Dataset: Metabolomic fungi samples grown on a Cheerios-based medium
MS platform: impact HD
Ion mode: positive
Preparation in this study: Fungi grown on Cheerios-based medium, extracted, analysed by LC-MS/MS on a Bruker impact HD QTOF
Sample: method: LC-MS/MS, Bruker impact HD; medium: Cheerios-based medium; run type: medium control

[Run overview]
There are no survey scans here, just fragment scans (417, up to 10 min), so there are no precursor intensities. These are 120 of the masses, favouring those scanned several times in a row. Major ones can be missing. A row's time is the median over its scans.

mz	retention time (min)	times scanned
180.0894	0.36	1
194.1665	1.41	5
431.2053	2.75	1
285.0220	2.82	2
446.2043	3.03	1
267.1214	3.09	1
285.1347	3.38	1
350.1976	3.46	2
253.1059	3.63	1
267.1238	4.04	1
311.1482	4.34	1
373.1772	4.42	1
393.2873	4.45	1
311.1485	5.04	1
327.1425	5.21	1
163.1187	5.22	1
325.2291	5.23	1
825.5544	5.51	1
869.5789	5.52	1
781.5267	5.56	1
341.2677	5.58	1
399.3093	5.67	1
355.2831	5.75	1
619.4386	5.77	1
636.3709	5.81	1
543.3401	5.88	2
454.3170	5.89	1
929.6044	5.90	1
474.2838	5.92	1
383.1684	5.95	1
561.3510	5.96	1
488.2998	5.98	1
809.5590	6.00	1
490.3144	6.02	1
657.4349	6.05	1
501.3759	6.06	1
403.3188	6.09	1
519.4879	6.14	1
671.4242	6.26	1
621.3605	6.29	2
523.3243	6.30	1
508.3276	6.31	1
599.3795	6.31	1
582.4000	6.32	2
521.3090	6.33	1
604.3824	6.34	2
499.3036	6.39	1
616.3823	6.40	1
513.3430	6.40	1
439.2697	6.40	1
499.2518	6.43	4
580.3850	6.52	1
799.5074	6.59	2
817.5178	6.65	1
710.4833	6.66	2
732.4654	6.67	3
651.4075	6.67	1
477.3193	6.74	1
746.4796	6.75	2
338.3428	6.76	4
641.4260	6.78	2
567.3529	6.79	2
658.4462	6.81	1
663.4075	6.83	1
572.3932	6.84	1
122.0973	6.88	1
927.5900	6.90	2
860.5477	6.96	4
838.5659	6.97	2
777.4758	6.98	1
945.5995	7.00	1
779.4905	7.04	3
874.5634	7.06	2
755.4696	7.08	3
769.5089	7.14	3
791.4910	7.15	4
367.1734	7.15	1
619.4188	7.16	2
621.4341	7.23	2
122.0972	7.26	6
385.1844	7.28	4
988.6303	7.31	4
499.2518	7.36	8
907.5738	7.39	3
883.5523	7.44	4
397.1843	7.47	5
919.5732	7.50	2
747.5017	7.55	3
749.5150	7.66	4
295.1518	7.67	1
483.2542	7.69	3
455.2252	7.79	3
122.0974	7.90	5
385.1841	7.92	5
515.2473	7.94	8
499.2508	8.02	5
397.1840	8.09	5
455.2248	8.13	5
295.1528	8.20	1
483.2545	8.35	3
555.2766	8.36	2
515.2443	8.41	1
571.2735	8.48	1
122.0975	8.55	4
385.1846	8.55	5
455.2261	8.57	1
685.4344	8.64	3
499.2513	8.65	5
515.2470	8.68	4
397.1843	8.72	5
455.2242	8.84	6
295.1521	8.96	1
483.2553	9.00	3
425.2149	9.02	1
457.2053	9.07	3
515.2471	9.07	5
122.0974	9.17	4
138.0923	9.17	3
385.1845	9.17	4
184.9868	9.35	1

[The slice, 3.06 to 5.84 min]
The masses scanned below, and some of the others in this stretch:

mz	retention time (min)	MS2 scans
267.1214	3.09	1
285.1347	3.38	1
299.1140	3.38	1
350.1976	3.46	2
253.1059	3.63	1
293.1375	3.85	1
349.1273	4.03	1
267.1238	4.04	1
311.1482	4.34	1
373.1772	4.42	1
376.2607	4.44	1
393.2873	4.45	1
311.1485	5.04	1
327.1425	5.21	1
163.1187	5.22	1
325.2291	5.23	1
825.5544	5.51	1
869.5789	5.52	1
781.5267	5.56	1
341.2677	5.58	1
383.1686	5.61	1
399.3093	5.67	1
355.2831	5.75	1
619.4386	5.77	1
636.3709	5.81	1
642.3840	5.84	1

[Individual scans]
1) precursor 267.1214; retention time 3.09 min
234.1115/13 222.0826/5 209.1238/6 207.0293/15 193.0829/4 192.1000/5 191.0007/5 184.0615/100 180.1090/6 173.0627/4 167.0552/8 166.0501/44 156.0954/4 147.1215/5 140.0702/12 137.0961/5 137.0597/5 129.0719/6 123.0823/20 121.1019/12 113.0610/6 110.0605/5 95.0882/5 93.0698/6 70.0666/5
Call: Tentative composition C14H19O5+. A better scan would help confirm this. Much of the strong signal is not assigned to this ion.

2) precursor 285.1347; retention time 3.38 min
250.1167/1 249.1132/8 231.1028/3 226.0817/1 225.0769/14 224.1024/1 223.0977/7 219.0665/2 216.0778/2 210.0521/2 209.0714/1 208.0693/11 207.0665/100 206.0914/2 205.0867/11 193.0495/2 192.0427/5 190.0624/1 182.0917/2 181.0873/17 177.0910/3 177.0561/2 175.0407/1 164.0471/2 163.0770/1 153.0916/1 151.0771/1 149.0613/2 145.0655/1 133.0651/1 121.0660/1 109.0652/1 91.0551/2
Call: Formula candidates: C15H17N4O2+ 0.53. Top candidate: [M+H]+ of C15H16N4O2. Under C15H17N4O2+: assigned product ions: 249.1132 C15H13N4+, 225.0769 C12H9N4O+, 223.0977 C13H11N4+, 207.0665 C12H7N4+. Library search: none.

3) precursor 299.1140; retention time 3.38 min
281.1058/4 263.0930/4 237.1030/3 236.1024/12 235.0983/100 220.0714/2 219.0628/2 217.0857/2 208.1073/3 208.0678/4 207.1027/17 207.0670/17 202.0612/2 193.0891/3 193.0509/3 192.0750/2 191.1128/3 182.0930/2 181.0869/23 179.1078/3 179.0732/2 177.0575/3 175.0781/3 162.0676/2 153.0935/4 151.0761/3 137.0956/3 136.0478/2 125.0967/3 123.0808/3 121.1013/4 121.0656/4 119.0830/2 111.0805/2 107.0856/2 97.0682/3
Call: Tentative composition C14H19O7+. This ion alone may not settle the call.

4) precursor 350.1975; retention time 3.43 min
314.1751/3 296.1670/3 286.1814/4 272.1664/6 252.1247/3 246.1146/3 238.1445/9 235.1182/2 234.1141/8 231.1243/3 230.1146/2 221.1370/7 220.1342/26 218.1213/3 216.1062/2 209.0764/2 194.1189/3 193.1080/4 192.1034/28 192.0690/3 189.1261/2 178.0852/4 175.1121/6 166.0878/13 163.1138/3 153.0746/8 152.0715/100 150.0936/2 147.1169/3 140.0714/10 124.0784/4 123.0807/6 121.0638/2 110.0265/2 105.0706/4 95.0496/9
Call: Ion C19H28NO5+, likely [M+H]+ of C19H27NO5; structure open.
Possible structures for C19H27NO5 [M+H]+ (probability):
- Cladosporiumin A, CC(C)=C1NC(=O)C(CC=CCC(C)O)(C2CC(=O)OC(C)C2)C1=O, p=0.43
- none of these, p=0.57
Peak assignments:
- 95.0496: C6H7O+
- 123.0807: C8H11O+
- 140.0714: C7H10NO2+
- 152.0715: C8H10NO2+
- 175.1121: C12H15O+
- 178.0852: C10H12NO2+
- 220.1342: C13H18NO2+
- 238.1445: C13H20NO3+
- 286.1814: C18H24NO2+

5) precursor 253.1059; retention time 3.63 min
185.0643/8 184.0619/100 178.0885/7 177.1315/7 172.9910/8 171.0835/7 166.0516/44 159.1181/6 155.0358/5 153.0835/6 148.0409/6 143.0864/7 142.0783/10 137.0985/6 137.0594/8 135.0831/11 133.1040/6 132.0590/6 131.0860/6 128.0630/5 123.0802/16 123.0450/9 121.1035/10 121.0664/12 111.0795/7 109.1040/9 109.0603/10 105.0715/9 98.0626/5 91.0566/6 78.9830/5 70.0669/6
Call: Tentative composition C13H17O5+. A better scan would help confirm this. Much of the strong signal is not assigned to this ion.

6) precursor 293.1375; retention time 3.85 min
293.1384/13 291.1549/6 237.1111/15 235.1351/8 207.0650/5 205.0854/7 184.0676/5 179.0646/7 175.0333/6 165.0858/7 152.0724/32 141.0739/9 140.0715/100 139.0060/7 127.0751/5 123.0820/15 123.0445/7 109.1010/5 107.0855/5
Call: Ion formula C16H21O5+; adduct and structure open. A better scan would help confirm this. Much of the strong signal is not assigned to this ion.

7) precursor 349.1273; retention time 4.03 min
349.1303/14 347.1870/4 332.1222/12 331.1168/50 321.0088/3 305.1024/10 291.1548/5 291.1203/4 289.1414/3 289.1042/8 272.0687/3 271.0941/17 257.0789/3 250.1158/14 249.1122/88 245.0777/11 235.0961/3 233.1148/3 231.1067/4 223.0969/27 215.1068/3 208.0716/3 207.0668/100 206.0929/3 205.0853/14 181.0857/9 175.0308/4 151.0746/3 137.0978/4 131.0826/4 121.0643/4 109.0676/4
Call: Ion C18H21O7+, likely [M+H]+ of C18H20O7; structure open. A better scan would help confirm this.
Peak assignments:
- 181.0857: C10H13O3+
- 205.0853: C12H13O3+
- 223.0969: C12H15O4+
- 249.1122: C14H17O4+
- 271.0941: C16H15O4+
- 289.1042: C16H17O5+
- 291.1203: C16H19O5+
- 305.1024: C16H17O6+
- 331.1168: C18H19O6+
- 349.1303: C18H21O7+ (precursor)

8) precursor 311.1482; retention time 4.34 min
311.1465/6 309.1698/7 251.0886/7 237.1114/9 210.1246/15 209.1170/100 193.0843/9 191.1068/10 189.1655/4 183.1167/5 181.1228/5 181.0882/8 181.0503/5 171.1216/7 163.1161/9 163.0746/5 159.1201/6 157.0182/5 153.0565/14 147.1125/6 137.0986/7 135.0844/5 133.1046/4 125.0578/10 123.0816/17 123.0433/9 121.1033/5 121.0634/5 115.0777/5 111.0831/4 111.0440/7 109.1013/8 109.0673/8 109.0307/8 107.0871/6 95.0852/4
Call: Ion C16H23O6+, likely [M+H]+ of C16H22O6; structure open.
Peak assignments:
- 109.1013: C8H13+
- 111.0440: C6H7O2+
- 121.0634: C8H9O+
- 163.0746: C10H11O2+
- 181.0503: C9H9O4+
- 181.1228: C11H17O2+
- 183.1167: C14H15+
- 191.1068: C12H15O2+
- 193.0843: C11H13O3+
- 209.1170: C12H17O3+
- 311.1465: C16H23O6+ (precursor)

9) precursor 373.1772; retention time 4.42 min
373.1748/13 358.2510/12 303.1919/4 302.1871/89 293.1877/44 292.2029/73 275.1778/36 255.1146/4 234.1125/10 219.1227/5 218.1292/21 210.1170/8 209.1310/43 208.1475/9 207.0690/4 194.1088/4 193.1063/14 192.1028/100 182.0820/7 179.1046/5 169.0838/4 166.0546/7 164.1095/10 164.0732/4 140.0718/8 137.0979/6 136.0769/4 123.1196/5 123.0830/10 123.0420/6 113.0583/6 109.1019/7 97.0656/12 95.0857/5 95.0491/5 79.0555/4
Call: Small ions: 109.1019 C8H13+, 97.0656 C6H9O+, 95.0857 C7H11+. No formula scored well. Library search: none.

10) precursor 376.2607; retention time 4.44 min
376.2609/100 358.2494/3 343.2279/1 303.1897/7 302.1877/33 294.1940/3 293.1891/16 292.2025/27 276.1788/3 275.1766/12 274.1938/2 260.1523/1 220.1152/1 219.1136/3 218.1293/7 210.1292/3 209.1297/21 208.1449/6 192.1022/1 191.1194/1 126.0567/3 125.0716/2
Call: [M+H]+ of C21H33N3O3, probably CC(C)(C)C(=O)Nc1cc(NC(=O)C(C)(C)C)cc(NC(=O)C(C)(C)C)c1. Class: Benzene and substituted derivatives.
Possible structures for C21H33N3O3 [M+H]+ (probability):
- CC(C)(C)C(=O)Nc1cc(NC(=O)C(C)(C)C)cc(NC(=O)C(C)(C)C)c1, p=0.71
- none of these, p=0.29
Peak assignments:
- 125.0716: C6H9N2O+
- 208.1449: C11H18N3O+
- 209.1297: C11H17N2O2+
- 218.1293: C12H16N3O+
- 219.1136: C12H15N2O2+
- 275.1766: C16H23N2O2+ from *c1cc(NC(=O)C(C)(C)C)cc(NC(=O)C(C)(C)C)c1
- 292.2025: C16H26N3O2+ from *Nc1cc(NC(=O)C(C)(C)C)cc(NC(=O)C(C)(C)C)c1
- 358.2494: C21H32N3O2+
- 376.2609: C21H34N3O3+ (precursor)

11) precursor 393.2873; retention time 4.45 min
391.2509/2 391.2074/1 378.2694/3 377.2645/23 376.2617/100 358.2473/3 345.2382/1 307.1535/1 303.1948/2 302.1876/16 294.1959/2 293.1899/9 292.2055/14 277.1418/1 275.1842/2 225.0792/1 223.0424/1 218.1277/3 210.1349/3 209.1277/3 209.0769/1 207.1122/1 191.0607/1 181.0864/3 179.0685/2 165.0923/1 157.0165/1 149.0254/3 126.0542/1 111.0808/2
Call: Appears at about the same time as scan 10, and the two masses fit one molecule, C21H33N3O3, as [M+H]+ there and [M+NH4]+ here. [M+NH4]+ of C21H33N3O3; best candidate, uncertain: CC(C)(C)C(=O)Nc1cc(NC(=O)C(C)(C)C)cc(NC(=O)C(C)(C)C)c1. Class: Benzene and substituted derivatives.
Possible structures for C21H33N3O3 [M+NH4]+ (probability):
- CC(C)(C)C(=O)Nc1cc(NC(=O)C(C)(C)C)cc(NC(=O)C(C)(C)C)c1, p=0.66
- N-[3,5-bis(2-methylbutanoylamino)phenyl]-2-methylbutanamide, CCC(C)C(=O)Nc1cc(NC(=O)C(C)CC)cc(NC(=O)C(C)CC)c1, p=0.05
- none of these, p=0.29
Peak assignments:
- 376.2617: C21H34N3O3+

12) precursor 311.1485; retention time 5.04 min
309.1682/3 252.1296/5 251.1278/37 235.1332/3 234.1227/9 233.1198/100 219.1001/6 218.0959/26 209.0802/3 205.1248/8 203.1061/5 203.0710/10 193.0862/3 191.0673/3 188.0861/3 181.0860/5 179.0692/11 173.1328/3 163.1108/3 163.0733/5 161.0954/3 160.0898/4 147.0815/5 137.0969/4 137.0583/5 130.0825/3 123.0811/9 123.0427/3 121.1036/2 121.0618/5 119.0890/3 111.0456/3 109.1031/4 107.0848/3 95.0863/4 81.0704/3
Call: Tentative composition C14H24NaO6+. A better scan would help confirm this. Much of the strong signal is not assigned to this ion.

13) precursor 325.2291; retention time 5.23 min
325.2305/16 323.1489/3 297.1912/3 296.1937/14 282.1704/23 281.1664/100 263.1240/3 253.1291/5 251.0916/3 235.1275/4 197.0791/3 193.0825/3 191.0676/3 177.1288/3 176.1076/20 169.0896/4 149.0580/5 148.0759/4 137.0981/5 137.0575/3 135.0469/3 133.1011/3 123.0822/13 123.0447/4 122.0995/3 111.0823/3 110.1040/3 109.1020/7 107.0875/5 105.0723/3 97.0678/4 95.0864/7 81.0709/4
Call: Ion formula C21H29N2O+; adduct and structure open. Class: Benzene and substituted derivatives. A better scan would help confirm this.
Peak assignments:
- 95.0864: C7H11+
- 109.1020: C8H13+
- 176.1076: C11H14NO+
- 281.1664: C18H21N2O+
- 325.2305: C21H29N2O+ (precursor)

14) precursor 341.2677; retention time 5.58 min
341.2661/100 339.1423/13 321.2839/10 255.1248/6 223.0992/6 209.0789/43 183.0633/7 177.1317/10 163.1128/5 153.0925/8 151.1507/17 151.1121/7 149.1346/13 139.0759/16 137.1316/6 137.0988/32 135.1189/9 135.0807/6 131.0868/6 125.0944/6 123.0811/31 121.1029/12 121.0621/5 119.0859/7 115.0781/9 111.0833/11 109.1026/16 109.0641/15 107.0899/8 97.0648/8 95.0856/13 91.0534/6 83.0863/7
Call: Tentative composition C20H37O4+.

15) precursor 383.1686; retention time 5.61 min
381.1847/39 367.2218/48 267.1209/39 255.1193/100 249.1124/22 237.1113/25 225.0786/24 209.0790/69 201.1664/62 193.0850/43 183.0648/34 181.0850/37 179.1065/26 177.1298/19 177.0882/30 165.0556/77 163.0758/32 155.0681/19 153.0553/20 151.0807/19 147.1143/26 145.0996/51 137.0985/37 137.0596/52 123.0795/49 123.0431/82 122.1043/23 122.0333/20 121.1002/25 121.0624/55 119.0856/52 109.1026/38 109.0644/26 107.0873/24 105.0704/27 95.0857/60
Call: Tentative composition C19H27O8+. A better scan would help confirm this.
Peak assignments:
- 95.0857: C7H11+
- 105.0704: C8H9+
- 109.0644: C7H9O+
- 119.0856: C9H11+
- 121.1002: C9H13+
- 123.0795: C8H11O+
- 145.0996: C11H13+
- 153.0553: C8H9O3+
- 163.0758: C10H11O2+
- 165.0556: C9H9O3+
- 179.1065: C11H15O2+
- 181.0850: C10H13O3+
- 183.0648: C9H11O4+
- 193.0850: C11H13O3+
- 249.1124: C14H17O4+
- 267.1209: C14H19O5+

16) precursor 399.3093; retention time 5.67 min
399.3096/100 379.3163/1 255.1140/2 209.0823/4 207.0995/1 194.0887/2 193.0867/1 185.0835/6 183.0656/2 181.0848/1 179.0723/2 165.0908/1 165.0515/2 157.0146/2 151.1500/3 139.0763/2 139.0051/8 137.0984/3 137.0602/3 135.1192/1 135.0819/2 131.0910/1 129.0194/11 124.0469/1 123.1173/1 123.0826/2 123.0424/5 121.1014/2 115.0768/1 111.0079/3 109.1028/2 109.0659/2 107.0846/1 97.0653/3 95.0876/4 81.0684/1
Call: Small ions: 139.0763 C8H11O2+, 123.1173 C9H15+, 121.1014 C9H13+, 111.0079 C5H3O3+, 109.0659 C7H9O+, 97.0653 C6H9O+. No formula scored well. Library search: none.

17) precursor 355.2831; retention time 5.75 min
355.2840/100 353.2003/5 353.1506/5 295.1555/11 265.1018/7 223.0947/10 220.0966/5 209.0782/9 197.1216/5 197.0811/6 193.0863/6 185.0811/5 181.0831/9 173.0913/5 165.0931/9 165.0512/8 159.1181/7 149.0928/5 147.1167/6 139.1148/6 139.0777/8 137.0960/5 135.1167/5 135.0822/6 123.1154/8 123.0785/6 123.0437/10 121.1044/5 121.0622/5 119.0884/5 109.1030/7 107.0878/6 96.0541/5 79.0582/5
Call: Ion formula C21H39O4+; adduct and structure open. A better scan would help confirm this.

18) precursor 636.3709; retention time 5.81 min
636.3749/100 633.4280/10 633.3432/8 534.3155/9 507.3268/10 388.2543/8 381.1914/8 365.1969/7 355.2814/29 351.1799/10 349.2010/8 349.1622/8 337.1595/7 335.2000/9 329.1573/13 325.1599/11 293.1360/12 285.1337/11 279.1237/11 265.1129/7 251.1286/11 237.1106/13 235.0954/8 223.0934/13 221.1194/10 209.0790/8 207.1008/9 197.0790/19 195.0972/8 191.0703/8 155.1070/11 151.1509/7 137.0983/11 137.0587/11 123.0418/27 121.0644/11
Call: Losses from the precursor: C5H7NO3 to 507.3268. Small ions: 155.1070 C9H15O2+. Formula candidates: C32H55NNaO10+ 0.09. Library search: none.

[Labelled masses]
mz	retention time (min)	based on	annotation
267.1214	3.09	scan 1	tentatively C14H19O5+ (the spectrum may be mixed)
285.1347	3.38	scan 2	no label
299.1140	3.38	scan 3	tentatively C14H19O7+
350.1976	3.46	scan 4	probably C19H27NO5 [M+H]+
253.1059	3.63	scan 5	tentatively C13H17O5+ (the spectrum may be mixed)
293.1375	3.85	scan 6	probably C16H21O5+ (the spectrum may be mixed)
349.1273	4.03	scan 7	probably C18H20O7 [M+H]+
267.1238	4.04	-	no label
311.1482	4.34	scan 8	probably C16H22O6 [M+H]+
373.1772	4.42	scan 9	no label
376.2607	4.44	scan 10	likely CC(C)(C)C(=O)Nc1cc(NC(=O)C(C)(C)C)cc(NC(=O)C(C)(C)C)c1, C21H33N3O3 [M+H]+, usually a lab contaminant
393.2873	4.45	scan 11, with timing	probably [M+NH4]+ of the molecule that gives 376.2607 (C21H33N3O3), usually a lab contaminant
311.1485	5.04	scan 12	tentatively C14H24NaO6+ (the spectrum may be mixed)
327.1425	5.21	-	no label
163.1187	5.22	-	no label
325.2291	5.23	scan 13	probably C21H29N2O+
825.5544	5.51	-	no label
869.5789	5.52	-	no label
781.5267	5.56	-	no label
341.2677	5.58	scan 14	tentatively C20H37O4+
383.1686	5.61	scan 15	tentatively C19H27O8+
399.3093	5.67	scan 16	no label
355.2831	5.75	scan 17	probably C21H39O4+
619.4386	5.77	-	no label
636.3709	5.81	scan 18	no label
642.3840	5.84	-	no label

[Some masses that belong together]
- At 4.44 min, 2 masses probably come from one molecule, likely CC(C)(C)C(=O)Nc1cc(NC(=O)C(C)(C)C)cc(NC(=O)C(C)(C)C)c1 (C21H33N3O3), usually a lab contaminant: 376.2607 [M+H]+ and 393.2873 [M+NH4]+.